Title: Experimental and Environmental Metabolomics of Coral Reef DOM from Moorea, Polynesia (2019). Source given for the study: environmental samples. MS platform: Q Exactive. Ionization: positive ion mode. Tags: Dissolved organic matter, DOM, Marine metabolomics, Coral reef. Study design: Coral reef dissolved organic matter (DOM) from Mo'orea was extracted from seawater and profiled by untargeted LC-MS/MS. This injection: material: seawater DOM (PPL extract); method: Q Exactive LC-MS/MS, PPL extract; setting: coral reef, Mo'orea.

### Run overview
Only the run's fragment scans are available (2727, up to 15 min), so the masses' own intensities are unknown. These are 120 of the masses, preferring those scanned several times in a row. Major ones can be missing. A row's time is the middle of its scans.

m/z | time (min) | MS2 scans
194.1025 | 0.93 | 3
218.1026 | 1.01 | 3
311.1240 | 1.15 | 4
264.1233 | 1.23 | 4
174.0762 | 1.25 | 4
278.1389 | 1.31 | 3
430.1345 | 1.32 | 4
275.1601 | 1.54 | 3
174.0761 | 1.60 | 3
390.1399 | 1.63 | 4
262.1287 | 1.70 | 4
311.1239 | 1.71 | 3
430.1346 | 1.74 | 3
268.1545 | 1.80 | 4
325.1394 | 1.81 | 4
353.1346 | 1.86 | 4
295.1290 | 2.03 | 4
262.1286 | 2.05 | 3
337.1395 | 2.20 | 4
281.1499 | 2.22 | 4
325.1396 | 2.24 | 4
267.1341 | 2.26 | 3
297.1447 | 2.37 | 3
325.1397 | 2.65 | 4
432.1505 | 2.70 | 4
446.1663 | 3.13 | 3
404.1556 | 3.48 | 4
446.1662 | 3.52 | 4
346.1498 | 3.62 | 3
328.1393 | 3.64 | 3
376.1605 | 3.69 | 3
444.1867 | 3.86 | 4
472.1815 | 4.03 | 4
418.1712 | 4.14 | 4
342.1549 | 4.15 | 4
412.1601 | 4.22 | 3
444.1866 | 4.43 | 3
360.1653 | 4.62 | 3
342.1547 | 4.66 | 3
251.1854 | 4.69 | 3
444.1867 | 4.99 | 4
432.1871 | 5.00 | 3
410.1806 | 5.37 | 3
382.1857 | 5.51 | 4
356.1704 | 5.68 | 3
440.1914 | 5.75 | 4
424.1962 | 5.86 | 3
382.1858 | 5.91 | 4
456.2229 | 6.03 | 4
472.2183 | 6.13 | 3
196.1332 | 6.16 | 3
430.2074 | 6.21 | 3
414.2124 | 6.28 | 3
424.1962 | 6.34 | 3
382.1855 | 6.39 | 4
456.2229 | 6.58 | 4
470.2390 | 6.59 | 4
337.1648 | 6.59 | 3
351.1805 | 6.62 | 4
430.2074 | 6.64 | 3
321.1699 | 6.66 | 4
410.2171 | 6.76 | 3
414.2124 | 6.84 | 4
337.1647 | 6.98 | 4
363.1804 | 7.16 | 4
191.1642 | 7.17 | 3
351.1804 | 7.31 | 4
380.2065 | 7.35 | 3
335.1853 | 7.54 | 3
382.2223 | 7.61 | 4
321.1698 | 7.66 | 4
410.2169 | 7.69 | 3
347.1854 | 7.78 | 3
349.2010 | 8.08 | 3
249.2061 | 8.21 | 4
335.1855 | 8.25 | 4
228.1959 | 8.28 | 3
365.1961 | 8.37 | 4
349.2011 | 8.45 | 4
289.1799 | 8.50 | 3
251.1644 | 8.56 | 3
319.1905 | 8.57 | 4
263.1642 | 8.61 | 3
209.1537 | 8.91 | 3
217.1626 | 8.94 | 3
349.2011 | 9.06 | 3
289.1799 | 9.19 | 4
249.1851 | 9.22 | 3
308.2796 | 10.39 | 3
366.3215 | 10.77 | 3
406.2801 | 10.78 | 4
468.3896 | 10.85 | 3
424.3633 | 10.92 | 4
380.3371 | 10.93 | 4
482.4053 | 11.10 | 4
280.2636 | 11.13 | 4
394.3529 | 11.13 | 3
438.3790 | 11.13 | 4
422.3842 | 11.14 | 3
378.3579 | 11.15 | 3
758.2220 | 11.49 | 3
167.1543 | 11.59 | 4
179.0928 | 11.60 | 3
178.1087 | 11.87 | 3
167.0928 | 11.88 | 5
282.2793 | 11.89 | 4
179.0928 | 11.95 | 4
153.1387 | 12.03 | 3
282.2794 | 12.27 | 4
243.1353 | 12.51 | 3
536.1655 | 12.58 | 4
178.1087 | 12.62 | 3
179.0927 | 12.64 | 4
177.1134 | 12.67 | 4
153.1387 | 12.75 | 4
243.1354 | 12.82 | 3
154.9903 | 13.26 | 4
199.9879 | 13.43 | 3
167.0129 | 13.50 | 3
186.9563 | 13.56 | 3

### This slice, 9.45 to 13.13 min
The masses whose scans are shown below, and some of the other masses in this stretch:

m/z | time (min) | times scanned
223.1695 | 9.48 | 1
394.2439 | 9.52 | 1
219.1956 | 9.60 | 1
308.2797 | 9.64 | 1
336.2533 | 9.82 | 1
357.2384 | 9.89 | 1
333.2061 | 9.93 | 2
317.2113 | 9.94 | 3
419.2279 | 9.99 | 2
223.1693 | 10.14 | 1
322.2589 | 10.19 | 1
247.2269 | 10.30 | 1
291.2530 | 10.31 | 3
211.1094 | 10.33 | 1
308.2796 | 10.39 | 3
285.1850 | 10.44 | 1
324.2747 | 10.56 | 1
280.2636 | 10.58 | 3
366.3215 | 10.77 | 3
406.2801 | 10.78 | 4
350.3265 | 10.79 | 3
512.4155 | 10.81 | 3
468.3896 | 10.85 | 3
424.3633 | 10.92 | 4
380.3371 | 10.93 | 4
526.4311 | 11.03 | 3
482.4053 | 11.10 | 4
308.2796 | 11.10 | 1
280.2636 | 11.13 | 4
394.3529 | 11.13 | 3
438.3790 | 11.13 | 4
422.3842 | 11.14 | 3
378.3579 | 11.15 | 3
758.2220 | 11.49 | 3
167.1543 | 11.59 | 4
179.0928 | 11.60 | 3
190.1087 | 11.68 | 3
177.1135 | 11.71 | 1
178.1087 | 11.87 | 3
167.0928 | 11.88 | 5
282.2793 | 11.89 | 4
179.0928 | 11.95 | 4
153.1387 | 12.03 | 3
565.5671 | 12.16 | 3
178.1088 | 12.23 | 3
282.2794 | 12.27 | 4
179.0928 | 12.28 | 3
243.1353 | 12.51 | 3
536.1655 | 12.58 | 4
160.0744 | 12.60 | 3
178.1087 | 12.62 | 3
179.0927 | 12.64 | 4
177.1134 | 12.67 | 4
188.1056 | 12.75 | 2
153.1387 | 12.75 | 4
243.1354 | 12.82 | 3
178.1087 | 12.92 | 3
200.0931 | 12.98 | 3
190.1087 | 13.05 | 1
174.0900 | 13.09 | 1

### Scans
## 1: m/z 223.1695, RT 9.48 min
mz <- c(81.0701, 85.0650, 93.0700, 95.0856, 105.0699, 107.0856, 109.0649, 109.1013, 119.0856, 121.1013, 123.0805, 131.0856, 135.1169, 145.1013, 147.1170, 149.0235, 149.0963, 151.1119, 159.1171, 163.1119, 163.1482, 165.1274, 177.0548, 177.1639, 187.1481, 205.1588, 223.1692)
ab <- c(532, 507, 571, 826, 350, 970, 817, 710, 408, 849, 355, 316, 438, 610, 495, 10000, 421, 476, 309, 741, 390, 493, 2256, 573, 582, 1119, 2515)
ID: Ion formula C14H23O2+; adduct and structure open. Much of the strong signal is not assigned to this ion.

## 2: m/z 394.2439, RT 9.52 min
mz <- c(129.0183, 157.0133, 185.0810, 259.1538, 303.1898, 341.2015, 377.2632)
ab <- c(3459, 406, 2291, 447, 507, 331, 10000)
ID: Likely formula C18H32O8 ([M+NH4]+, ion C18H36NO8+). Much of the strong signal is not assigned to this ion.

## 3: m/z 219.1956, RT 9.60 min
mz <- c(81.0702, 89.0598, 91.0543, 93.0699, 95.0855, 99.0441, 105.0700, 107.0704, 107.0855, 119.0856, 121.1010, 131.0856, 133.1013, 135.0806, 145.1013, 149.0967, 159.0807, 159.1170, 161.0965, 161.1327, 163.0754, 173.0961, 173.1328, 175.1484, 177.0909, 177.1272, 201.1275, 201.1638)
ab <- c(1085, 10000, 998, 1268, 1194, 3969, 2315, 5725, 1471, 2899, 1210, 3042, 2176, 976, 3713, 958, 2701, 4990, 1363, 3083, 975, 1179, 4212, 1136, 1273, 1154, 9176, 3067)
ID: Likely formula C12H26O3 ([M+H]+, ion C12H27O3+).

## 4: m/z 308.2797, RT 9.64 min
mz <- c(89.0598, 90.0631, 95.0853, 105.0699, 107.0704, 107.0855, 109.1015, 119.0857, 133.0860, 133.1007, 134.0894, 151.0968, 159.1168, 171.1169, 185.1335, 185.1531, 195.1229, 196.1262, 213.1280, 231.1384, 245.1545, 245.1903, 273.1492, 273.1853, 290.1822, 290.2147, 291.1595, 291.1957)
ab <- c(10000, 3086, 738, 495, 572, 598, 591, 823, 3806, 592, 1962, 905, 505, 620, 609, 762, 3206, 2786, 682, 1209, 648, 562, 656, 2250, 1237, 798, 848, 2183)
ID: Ion formula probably C16H38NO4+. This spectrum alone may not be enough to confirm it.

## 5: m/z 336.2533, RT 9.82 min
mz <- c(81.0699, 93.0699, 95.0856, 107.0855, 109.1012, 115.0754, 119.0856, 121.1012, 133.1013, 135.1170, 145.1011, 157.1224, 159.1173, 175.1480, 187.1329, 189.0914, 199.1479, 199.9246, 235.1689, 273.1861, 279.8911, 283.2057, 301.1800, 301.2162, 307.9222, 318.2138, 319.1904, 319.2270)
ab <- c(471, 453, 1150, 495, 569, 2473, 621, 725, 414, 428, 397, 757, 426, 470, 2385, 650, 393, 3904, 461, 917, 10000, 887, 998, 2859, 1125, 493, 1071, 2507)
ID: Likely formula C20H30O3 ([M+NH4]+, ion C20H34NO3+). Much of the strong signal is not assigned to this ion.

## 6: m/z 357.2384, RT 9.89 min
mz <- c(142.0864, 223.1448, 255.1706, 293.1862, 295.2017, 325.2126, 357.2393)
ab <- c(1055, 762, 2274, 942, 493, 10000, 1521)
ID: Likely formula C18H32N2O5 ([M+H]+, ion C18H33N2O5+). Estimated probability 0.90.
Annotated peaks:
357.2393 C18H33N2O5+ (precursor)
325.2126 C17H29N2O4+ (CH4O lost)
295.2017 C16H27N2O3+ (C2H6O2 lost)
293.1862 C16H25N2O3+
255.1706 C13H23N2O3+ (C5H10O2 lost)
223.1448 C12H19N2O2+ (C6H14O3 lost)
142.0864 C7H12NO2+

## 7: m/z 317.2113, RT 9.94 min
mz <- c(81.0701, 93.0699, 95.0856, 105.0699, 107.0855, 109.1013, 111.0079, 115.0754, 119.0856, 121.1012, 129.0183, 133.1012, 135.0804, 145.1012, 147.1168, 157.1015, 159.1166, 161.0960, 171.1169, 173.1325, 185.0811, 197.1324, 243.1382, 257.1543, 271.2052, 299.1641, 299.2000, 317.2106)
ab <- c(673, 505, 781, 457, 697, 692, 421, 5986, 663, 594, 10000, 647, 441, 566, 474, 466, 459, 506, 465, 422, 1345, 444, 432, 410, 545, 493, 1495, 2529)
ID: Likely formula C20H28O3 ([M+H]+, ion C20H29O3+). Much of the strong signal is not assigned to this ion.

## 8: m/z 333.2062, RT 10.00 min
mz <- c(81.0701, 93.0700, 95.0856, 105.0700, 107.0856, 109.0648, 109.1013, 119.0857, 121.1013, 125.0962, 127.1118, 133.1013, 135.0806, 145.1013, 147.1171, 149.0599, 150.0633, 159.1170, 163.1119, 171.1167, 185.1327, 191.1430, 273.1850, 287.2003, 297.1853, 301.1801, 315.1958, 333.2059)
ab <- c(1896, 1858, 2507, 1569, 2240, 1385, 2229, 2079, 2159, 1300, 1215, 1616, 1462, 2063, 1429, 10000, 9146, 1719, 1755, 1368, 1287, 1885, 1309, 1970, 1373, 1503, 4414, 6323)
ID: Likely formula C20H28O4 ([M+H]+, ion C20H29O4+). Estimated probability 0.86.
Annotated peaks:
333.2059 C20H29O4+ (precursor)
315.1958 C20H27O3+ (H2O lost)
301.1801 C19H25O3+ (CH4O lost)
297.1853 C20H25O2+ (2 H2O lost)
287.2003 C19H27O2+ (CH2O2 lost)
273.1850 C18H25O2+ (C2H4O2 lost)
191.1430 C13H19O+ (C7H10O3 lost)
185.1327 C14H17+ (C6H12O4 lost)
171.1167 C13H15+ (C7H14O4 lost)
163.1119 C11H15O+ (C9H14O3 lost)
159.1170 C12H15+ (C8H14O4 lost)
149.0599 C9H9O2+ (C11H20O2 lost)
147.1171 C11H15+ (C9H14O4 lost)
145.1013 C11H13+ (C9H16O4 lost)
135.0806 C9H11O+ (C11H18O3 lost)
133.1013 C10H13+
127.1118 C8H15O+
125.0962 C8H13O+
121.1013 C9H13+
119.0857 C9H11+
109.1013 C8H13+
109.0648 C7H9O+
107.0856 C8H11+
105.0700 C8H9+
95.0856 C7H11+
93.0700 C7H9+
81.0701 C6H9+

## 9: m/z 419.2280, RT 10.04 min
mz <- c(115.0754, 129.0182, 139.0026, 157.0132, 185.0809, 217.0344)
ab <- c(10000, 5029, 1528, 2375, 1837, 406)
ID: Tentatively CCCCOC(=O)COC(=O)CC(O)(CC(=O)OCCCC)C(=O)OCCCC or a related isomer (C20H34O9, [M+H]+). Estimated probability 0.51. Class: Carboxylic acids and derivatives.
Annotated peaks:
217.0344 C8H9O7+
185.0809 C9H13O4+
157.0132 C6H5O5+
129.0182 C5H5O4+
115.0754 C6H11O2+

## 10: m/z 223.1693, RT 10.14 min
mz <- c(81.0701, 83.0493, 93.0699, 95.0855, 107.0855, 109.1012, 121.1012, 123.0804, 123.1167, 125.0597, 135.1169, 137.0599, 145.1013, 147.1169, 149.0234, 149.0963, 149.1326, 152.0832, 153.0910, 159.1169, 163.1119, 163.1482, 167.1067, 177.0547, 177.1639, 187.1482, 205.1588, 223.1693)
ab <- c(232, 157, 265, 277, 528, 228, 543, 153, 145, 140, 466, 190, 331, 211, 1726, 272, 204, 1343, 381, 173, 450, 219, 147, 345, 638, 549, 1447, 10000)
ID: Likely formula C14H22O2 ([M+H]+, ion C14H23O2+). Estimated probability 0.97.
Annotated peaks:
223.1693 C14H23O2+ (precursor)
205.1588 C14H21O+ (H2O lost)
187.1482 C14H19+ (2 H2O lost)
177.1639 C13H21+ (CH2O2 lost)
167.1067 C10H15O2+ (C4H8 lost)
163.1482 C12H19+ (C2H4O2 lost)
163.1119 C11H15O+ (C3H8O lost)
159.1169 C12H15+
153.0910 C9H13O2+ (C5H10 lost)
152.0832 C9H12O2+•
149.1326 C11H17+ (C3H6O2 lost)
149.0963 C10H13O+ (C4H10O lost)
147.1169 C11H15+ (C3H8O2 lost)
145.1013 C11H13+
137.0599 C8H9O2+ (C6H14 lost)
135.1169 C10H15+ (C4H8O2 lost)
125.0597 C7H9O2+ (C7H14 lost)
123.1167 C9H15+ (C5H8O2 lost)
123.0804 C8H11O+ (C6H12O lost)
121.1012 C9H13+ (C5H10O2 lost)
109.1012 C8H13+ (C6H10O2 lost)
107.0855 C8H11+ (C6H12O2 lost)
95.0855 C7H11+ (C7H12O2 lost)
93.0699 C7H9+ (C7H14O2 lost)
83.0493 C5H7O+ (C9H16O lost)
81.0701 C6H9+ (C8H14O2 lost)

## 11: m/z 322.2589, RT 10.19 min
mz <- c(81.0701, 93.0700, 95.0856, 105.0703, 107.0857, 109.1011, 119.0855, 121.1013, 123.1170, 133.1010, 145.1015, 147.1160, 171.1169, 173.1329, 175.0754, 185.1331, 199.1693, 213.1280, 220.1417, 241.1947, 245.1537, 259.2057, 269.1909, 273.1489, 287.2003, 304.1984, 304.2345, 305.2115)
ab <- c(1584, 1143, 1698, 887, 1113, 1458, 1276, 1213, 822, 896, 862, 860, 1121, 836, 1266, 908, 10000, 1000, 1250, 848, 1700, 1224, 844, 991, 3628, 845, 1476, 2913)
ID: Ion formula probably C16H36NO5+. This spectrum alone may not be enough to confirm it. Much of the strong signal is not assigned to this ion.

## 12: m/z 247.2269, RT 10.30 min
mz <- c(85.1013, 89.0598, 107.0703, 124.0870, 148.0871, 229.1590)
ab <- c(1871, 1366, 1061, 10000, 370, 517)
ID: Likely formula C14H30O3 ([M+H]+, ion C14H31O3+).

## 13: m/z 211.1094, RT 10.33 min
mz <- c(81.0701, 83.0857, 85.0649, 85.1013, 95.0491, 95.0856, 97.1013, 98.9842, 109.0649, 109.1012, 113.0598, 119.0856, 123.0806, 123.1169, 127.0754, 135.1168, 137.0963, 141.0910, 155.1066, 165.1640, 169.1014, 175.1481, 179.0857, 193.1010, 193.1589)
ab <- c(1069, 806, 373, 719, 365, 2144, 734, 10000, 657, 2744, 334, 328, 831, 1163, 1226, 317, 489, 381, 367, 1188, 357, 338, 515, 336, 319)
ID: Likely formula C8H19O4P ([M+H]+, ion C8H20O4P+). Estimated probability 0.79.
Annotated peaks:
123.0806 C8H11O+
109.1012 C8H13+
109.0649 C7H9O+
98.9842 H4O4P+ (C8H16 lost)
97.1013 C7H13+
95.0856 C7H11+
85.1013 C6H13+ (C2H7O4P lost)
83.0857 C6H11+
81.0701 C6H9+

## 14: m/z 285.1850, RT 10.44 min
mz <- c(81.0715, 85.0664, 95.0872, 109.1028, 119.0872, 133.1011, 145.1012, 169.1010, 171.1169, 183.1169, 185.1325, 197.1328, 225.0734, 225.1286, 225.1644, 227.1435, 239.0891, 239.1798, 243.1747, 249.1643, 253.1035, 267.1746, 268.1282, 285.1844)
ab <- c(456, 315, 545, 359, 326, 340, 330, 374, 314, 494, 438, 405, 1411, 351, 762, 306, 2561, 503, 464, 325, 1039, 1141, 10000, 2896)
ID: Ion formula probably C19H25O2+.

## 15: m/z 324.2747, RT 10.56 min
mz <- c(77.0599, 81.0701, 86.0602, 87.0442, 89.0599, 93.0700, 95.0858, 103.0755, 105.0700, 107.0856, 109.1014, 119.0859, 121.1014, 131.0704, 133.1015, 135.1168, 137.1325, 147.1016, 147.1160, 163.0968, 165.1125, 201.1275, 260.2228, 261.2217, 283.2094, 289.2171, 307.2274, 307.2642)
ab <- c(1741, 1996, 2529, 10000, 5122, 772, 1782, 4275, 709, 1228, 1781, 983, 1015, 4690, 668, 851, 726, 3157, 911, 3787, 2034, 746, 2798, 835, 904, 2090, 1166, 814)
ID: Ion formula probably C16H38NO5+. This ion alone may not settle the call. Estimated probability 0.71.
Annotated peaks:
260.2228 C14H30NO3+
165.1125 C7H17O4+ (C9H21NO lost)
163.0968 C7H15O4+
147.1160 C11H15+
147.1016 C7H15O3+
137.1325 C10H17+
135.1168 C10H15+
133.1015 C10H13+
131.0704 C6H11O3+
121.1014 C9H13+
119.0859 C9H11+
109.1014 C8H13+
107.0856 C8H11+
105.0700 C8H9+
103.0755 C5H11O2+
95.0858 C7H11+
93.0700 C7H9+
89.0599 C4H9O2+
87.0442 C4H7O2+
86.0602 C4H8NO+
81.0701 C6H9+
77.0599 C3H9O2+

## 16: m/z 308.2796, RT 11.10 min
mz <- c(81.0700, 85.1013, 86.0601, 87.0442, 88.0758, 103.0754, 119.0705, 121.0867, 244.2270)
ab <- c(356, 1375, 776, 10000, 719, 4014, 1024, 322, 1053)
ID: Ion formula probably C16H38NO4+. This spectrum alone may not be enough to confirm it. Estimated probability 0.78.
Annotated peaks:
244.2270 C14H30NO2+
119.0705 C5H11O3+
103.0754 C5H11O2+
87.0442 C4H7O2+
85.1013 C6H13+
Ranked candidates for C16H34O4 [M+NH4]+:
2-[2-(2-decoxyethoxy)ethoxy]ethanol, CCCCCCCCCCOCCOCCOCCO: 0.28
2-[2-(2-decan-2-yloxyethoxy)ethoxy]ethanol, CCCCCCCCC(C)OCCOCCOCCO: 0.13
not listed: 0.59

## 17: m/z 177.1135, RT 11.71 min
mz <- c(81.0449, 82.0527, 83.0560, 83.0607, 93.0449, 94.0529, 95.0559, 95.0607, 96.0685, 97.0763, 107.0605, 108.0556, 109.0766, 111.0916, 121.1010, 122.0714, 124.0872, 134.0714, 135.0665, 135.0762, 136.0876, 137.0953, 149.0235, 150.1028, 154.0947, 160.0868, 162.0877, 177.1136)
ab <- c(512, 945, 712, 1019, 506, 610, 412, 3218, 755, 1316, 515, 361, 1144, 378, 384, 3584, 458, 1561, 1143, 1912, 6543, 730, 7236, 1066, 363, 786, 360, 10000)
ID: Ion formula C9H13N4+; adduct and structure open. Estimated probability 1.00.
Annotated peaks:
177.1136 C9H13N4+ (precursor)
160.0868 C9H10N3+ (NH3 lost)
150.1028 C8H12N3+ (HCN lost)
137.0953 C7H11N3+•
136.0876 C7H10N3+ (C2H3N lost)
135.0665 C6H7N4+ (C3H6 lost)
134.0714 C7H8N3+ (C2H5N lost)
124.0872 C6H10N3+ (C3H3N lost)
122.0714 C6H8N3+ (C3H5N lost)
111.0916 C6H11N2+ (C3H2N2 lost)
109.0766 C6H9N2+ (C3H4N2 lost)
108.0556 C5H6N3+ (C4H7N lost)
107.0605 C6H7N2+ (C3H6N2 lost)
97.0763 C5H9N2+ (C4H4N2 lost)
95.0607 C5H7N2+ (C4H6N2 lost)
93.0449 C5H5N2+ (C4H8N2 lost)
83.0607 C4H7N2+ (C5H6N2 lost)
81.0449 C4H5N2+ (C5H8N2 lost)

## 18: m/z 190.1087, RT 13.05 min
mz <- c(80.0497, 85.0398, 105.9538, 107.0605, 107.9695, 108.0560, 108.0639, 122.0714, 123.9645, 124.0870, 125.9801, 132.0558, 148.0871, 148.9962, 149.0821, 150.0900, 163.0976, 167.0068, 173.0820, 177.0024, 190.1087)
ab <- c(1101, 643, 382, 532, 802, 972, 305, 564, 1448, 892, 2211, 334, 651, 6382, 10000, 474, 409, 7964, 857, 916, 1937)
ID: Ion formula C9H12N5+; adduct and structure open. A better scan would help confirm this. Much of the strong signal is not assigned to this ion.

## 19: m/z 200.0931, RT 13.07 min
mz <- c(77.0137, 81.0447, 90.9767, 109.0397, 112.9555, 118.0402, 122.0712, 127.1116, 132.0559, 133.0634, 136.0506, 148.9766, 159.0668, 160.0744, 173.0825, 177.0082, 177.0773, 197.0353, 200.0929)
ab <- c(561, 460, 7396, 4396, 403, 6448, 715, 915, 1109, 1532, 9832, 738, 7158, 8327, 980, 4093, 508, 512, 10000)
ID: Ion formula C10H10N5+; adduct and structure open.

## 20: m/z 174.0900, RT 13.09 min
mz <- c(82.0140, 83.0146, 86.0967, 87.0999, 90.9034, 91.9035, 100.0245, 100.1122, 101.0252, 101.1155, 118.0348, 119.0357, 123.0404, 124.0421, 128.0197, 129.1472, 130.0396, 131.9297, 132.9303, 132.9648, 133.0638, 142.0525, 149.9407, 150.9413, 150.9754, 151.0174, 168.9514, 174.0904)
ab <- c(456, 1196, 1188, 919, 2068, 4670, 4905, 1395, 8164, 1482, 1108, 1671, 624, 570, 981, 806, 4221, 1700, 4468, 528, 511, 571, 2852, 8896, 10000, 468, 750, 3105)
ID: By mass alone: 119.0357 C5H3N4+, 100.1122 C6H14N+, 86.0967 C5H12N+.

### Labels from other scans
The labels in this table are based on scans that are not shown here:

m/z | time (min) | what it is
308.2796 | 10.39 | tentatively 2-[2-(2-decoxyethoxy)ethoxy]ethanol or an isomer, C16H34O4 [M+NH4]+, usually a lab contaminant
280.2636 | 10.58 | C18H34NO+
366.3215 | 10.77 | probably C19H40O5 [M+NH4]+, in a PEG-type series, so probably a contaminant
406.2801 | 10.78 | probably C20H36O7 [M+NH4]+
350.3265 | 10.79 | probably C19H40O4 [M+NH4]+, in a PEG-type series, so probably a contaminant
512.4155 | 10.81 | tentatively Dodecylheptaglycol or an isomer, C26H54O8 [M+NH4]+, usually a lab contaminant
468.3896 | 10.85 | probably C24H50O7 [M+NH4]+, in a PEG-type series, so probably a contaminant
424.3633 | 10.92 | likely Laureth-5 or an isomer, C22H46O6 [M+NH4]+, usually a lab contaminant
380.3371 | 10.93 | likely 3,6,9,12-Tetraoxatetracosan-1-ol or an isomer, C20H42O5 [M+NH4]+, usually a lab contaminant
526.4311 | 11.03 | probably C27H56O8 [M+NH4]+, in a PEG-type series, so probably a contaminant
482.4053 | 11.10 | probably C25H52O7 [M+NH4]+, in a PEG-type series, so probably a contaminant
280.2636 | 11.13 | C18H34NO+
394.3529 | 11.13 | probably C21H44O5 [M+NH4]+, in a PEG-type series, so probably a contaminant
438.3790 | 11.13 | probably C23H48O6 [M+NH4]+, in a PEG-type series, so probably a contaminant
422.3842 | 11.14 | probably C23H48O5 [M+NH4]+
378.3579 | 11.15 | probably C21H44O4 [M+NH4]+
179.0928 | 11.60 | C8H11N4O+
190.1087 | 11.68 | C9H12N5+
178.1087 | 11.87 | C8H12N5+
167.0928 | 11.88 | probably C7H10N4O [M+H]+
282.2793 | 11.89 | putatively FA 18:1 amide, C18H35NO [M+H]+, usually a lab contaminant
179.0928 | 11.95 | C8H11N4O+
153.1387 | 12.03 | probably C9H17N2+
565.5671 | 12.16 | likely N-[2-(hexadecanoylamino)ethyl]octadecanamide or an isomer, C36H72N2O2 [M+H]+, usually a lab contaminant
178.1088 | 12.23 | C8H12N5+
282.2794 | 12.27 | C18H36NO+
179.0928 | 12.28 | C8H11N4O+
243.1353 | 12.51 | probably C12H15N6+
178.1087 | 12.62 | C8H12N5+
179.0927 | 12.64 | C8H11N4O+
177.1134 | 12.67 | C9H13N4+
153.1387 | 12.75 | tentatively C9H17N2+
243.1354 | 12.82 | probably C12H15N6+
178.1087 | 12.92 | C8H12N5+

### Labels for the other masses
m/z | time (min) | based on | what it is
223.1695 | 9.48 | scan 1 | probably C14H23O2+ (the spectrum may be mixed)
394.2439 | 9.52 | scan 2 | probably C18H32O8 [M+NH4]+ (the spectrum may be mixed)
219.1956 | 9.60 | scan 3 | probably C12H26O3 [M+H]+
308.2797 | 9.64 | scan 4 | tentatively C16H38NO4+
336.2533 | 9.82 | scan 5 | probably C20H30O3 [M+NH4]+ (the spectrum may be mixed)
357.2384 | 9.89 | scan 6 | probably C18H32N2O5 [M+H]+
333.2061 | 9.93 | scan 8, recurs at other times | probably C20H28O4 [M+H]+ (perhaps background, or a peak's tail)
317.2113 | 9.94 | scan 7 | probably C20H28O3 [M+H]+ (the spectrum may be mixed)
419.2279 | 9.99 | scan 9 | tentatively CCCCOC(=O)COC(=O)CC(O)(CC(=O)OCCCC)C(=O)OCCCC or an isomer, C20H34O9 [M+H]+, usually a lab contaminant
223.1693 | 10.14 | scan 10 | probably C14H22O2 [M+H]+
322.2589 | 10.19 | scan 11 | tentatively C16H36NO5+ (the spectrum may be mixed)
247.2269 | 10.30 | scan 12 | probably C14H30O3 [M+H]+
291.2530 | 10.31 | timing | probably [M+H]+ of the molecule that gives 308.2796 (tentatively 2-[2-(2-decoxyethoxy)ethoxy]ethanol or an isomer), usually a lab contaminant
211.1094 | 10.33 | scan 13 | probably C8H19O4P [M+H]+
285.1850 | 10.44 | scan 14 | tentatively C19H25O2+
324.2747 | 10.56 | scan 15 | tentatively C16H38NO5+
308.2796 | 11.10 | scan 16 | tentatively C16H38NO4+
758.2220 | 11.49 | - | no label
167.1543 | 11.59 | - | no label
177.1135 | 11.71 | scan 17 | C9H13N4+
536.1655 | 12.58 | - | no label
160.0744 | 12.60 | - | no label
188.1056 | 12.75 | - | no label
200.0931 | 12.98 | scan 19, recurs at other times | probably C10H10N5+ (perhaps background, or a peak's tail)
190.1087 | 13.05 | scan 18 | probably C9H12N5+ (the spectrum may be mixed)
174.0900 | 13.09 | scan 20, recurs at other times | no label (perhaps background, or a peak's tail)

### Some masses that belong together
- At 10.39 min, 2 masses probably come from one molecule, tentatively 2-[2-(2-decoxyethoxy)ethoxy]ethanol or an isomer (C16H34O4), usually a lab contaminant: 308.2796 [M+NH4]+ and 291.2530 [M+H]+.